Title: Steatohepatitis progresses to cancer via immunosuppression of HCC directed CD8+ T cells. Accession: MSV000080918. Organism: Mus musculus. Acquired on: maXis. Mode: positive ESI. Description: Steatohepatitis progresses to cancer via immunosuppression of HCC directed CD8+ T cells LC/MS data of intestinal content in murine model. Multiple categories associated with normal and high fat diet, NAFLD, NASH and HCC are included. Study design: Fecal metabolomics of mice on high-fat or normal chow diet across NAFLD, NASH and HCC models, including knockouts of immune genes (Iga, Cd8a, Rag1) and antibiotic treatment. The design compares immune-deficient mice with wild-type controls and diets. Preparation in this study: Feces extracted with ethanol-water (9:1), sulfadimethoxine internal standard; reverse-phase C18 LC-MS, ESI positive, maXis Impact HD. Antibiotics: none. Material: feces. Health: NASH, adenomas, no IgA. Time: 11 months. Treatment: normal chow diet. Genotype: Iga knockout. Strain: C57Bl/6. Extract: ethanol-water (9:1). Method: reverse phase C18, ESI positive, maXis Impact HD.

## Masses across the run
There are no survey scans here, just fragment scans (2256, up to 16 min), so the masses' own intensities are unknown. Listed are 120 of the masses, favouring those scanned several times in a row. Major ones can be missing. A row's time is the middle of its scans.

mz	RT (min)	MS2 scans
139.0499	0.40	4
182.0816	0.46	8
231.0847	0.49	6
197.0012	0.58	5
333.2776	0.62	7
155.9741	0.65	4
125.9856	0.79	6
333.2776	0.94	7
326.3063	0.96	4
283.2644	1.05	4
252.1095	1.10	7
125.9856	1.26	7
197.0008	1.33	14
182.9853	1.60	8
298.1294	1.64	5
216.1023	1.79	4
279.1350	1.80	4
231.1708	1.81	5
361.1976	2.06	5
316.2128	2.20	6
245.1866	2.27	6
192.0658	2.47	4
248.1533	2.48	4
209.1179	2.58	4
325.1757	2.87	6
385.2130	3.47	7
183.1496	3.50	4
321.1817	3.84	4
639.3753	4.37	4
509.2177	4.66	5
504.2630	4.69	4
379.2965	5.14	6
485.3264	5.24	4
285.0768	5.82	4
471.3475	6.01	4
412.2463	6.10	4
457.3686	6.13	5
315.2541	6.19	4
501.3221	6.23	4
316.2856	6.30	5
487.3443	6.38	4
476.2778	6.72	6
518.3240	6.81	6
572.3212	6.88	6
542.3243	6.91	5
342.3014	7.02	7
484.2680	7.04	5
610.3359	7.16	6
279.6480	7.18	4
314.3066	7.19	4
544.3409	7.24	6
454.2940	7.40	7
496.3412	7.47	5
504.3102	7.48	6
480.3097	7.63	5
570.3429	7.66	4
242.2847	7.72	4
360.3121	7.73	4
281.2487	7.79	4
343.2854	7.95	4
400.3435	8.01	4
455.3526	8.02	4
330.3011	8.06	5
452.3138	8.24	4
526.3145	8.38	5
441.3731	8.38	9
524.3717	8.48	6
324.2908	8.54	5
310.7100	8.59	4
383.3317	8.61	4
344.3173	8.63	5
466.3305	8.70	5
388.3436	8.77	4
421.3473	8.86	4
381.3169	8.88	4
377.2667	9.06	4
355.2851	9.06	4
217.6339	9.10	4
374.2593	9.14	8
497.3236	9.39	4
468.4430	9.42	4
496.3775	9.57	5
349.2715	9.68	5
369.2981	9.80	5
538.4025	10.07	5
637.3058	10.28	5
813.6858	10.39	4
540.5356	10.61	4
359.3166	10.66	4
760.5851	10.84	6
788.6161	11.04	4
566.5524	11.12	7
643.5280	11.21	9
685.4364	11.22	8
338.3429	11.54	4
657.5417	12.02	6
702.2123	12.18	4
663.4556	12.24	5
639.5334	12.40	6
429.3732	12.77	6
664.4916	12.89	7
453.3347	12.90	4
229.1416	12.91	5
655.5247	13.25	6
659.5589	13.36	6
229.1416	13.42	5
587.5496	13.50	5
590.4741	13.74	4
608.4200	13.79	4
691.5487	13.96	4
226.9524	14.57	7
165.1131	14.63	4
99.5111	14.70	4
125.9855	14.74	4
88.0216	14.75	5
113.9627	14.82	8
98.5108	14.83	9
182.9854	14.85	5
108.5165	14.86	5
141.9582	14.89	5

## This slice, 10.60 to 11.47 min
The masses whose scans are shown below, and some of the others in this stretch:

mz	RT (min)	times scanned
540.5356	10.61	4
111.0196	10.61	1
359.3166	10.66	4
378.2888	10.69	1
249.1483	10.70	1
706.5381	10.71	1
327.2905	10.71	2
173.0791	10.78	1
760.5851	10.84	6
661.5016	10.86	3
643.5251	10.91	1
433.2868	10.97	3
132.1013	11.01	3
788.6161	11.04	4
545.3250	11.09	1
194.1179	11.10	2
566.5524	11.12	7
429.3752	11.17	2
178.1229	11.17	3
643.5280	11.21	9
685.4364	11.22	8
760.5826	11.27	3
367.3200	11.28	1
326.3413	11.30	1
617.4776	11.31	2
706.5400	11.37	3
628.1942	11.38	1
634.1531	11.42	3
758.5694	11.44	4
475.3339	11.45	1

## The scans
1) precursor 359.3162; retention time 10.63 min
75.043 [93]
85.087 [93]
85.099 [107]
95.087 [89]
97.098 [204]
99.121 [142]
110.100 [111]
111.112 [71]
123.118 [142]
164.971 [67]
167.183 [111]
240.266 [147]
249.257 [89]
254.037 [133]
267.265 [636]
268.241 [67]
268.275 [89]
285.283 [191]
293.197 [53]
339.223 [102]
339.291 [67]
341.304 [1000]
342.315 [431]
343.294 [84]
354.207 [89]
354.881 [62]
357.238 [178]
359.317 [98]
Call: Composition C21H43O4+; not identified further. A better scan would help confirm this.

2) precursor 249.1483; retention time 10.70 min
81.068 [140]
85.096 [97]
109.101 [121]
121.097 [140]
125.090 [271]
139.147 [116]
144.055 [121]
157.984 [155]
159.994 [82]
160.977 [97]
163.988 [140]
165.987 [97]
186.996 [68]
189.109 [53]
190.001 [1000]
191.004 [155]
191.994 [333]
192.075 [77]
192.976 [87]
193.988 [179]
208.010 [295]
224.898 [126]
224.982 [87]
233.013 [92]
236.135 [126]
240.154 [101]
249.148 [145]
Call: Fragments with one fitting formula: 139.147 C10H19+, 109.101 C8H13+. Formula: undetermined. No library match.

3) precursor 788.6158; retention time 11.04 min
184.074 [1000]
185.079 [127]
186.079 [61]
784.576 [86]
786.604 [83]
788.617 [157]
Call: [M+H]+ of PC 36:1, C44H86NO8P (rule-based lipid annotation). Sum composition; the individual chains are not resolved.
Fragment ions:
m/z 184.074 C5H15NO4P+
m/z 788.617 precursor

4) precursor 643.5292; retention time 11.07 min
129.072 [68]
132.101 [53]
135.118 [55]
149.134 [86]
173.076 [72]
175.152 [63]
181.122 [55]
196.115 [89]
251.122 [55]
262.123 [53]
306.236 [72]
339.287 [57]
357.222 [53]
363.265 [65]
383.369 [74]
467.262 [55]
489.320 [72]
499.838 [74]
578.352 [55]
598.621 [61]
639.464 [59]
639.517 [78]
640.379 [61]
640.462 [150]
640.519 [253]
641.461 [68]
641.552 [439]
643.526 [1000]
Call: Ion formula probably C41H71O5+.

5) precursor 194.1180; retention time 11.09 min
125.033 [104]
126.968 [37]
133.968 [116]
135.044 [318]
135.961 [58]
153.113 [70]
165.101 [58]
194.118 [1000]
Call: Ion formula probably C11H16NO2+.

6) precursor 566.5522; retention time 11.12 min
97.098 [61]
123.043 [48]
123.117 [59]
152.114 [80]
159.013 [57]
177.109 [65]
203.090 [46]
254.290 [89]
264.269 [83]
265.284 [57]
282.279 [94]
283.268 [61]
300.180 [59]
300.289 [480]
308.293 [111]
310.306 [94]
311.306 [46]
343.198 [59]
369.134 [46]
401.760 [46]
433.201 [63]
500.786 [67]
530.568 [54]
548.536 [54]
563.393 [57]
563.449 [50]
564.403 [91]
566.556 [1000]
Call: Fragments with one fitting formula: 123.117 C9H15+. Tentative formulas, best first: C36H72NO3+ 0.33. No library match.

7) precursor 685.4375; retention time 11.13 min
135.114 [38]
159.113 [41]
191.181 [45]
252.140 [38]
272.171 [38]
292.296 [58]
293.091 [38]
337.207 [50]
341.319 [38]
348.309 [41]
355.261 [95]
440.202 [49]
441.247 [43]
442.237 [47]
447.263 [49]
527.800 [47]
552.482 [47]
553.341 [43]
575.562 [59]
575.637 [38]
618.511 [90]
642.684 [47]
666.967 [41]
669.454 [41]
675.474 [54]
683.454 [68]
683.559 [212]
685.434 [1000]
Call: Composition C42H63NaO4P+; not identified further. This ion alone may not settle the call.

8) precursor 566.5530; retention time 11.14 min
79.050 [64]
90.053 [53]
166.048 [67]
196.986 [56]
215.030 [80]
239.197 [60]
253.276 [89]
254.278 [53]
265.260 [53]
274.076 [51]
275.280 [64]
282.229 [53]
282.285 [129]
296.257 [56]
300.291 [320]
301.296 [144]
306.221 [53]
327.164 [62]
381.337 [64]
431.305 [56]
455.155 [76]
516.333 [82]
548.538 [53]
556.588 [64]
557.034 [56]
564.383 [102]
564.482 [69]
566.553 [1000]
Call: Ion formula probably C36H72NO3+.

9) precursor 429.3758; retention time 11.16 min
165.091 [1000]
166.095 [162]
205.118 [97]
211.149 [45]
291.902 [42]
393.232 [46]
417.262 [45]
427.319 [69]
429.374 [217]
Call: Composition C29H49O2+; not identified further. A better scan would help confirm this.
Fragment ions:
m/z 165.091 C10H13O2+
m/z 211.149 C16H19+
m/z 429.374 precursor

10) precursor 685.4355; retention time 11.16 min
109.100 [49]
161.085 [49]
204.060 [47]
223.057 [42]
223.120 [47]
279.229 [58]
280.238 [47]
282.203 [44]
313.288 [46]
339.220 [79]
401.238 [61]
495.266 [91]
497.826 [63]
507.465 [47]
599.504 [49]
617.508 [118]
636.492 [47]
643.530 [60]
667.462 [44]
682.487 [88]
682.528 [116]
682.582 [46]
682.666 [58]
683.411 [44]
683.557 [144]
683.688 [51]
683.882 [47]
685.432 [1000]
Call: Composition C42H63NaO4P+; not identified further. This ion alone may not settle the call.

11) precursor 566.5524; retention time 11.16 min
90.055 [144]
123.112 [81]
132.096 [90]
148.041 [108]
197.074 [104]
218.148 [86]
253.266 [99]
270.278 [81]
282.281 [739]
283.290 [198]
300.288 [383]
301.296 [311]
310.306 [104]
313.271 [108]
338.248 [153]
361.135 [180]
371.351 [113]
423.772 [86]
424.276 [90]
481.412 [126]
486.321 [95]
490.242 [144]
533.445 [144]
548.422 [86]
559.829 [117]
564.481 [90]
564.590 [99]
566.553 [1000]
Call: Composition C36H72NO3+; not identified further.

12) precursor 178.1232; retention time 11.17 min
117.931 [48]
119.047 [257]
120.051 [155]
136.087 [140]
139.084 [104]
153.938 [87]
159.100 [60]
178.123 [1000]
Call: Composition C11H16NO+; not identified further. A better scan would help confirm this.

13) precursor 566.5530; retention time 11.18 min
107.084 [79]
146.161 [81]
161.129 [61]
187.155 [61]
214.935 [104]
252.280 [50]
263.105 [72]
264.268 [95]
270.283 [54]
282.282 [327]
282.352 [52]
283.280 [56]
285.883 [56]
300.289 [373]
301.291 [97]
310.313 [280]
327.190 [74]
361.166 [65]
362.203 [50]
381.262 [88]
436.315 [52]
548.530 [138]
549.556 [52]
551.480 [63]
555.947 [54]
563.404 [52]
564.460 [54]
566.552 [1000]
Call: Composition C36H72NO3+; not identified further. A better scan would help confirm this.

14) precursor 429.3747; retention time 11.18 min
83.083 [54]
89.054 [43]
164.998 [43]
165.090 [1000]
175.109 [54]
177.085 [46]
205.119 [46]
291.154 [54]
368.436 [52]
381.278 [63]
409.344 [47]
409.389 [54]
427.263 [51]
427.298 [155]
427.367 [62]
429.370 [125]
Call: Ion formula probably C29H49O2+.
Fragment ions:
m/z 165.090 C10H13O2+
m/z 429.370 precursor

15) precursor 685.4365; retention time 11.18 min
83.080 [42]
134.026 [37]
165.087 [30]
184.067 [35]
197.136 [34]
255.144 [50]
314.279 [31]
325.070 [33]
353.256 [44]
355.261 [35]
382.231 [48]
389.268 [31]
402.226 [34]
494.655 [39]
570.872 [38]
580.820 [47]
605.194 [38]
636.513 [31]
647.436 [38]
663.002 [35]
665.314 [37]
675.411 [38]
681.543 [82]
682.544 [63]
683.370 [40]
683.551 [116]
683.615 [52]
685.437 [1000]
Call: Composition C42H63NaO4P+; not identified further. This ion alone may not settle the call.

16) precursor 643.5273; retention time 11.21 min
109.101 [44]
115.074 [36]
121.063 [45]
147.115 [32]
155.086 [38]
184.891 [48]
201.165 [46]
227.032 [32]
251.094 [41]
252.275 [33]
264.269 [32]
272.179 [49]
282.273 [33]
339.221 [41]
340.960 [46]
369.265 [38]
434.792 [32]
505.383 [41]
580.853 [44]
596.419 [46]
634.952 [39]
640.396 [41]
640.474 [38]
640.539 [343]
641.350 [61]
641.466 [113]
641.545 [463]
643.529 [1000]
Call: Fragments with one fitting formula: 155.086 C12H11+, 109.101 C8H13+. Formula: undetermined. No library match.

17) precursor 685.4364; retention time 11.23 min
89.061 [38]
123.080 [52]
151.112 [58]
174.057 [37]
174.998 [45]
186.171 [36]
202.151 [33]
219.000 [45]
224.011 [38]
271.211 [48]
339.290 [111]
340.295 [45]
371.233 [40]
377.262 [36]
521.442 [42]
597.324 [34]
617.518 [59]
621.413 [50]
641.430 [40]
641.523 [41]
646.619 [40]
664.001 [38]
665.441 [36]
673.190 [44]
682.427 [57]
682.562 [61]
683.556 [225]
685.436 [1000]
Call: Composition C42H63NaO4P+; not identified further. This ion alone may not settle the call.

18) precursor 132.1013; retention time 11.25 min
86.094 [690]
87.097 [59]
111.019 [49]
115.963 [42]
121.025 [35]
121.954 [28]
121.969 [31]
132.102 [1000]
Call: Ion formula probably C6H14NO2+. A better scan would help confirm this.

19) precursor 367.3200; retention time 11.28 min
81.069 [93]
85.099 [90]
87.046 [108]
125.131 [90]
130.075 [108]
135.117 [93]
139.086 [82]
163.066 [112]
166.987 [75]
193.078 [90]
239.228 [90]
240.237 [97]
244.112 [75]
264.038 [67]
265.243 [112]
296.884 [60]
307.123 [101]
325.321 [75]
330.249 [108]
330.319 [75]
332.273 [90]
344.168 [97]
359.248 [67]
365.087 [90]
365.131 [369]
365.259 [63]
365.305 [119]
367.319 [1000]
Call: Ion formula probably C21H44NaO3+. A better scan would help confirm this.

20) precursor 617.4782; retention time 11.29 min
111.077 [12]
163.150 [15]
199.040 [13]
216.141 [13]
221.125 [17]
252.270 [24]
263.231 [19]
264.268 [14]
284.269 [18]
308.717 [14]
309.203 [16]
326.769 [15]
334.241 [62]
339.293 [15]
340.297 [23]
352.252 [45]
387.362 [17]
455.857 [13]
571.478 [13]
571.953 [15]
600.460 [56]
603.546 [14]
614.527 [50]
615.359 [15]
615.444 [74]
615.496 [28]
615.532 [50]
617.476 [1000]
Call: Ion formula probably C36H66NaO6+. A better scan would help confirm this.

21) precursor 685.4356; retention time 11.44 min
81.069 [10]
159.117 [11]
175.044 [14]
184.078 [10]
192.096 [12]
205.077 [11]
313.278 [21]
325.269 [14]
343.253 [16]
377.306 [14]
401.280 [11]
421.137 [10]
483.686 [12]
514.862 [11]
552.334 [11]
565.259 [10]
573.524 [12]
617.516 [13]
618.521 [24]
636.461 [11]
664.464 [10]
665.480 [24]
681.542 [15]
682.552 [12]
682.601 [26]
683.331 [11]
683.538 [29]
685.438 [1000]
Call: Composition C42H63NaO4P+; not identified further. This ion alone may not settle the call.

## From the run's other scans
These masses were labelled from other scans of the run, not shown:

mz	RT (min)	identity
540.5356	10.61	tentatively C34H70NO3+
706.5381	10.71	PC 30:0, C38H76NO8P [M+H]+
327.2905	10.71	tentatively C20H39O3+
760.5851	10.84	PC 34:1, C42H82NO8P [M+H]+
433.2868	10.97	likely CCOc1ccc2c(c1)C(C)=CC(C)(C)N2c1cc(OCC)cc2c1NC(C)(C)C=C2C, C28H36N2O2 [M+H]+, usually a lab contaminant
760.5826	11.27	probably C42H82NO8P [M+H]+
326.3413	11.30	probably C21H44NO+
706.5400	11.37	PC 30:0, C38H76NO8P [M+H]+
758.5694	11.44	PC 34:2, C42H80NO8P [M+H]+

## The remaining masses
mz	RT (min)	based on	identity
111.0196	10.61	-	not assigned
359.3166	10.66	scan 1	probably C21H43O4+
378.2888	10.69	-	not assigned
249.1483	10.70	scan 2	not assigned
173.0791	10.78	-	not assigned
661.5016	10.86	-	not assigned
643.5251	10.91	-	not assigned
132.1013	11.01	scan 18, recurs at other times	tentatively C6H14NO2+ (perhaps background, or a peak's tail)
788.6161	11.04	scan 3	PC 36:1, C44H86NO8P [M+H]+
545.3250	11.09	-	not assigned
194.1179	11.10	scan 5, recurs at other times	tentatively C11H16NO2+ (perhaps background, or a peak's tail)
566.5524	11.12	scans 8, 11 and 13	tentatively C36H72NO3+
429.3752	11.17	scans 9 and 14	probably C29H49O2+
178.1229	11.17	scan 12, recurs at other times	probably C11H16NO+ (perhaps background, or a peak's tail)
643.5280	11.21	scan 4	tentatively C41H71O5+
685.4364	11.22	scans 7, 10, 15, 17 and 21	probably C42H63NaO4P+
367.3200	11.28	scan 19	tentatively C21H44NaO3+
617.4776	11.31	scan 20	tentatively C36H66NaO6+
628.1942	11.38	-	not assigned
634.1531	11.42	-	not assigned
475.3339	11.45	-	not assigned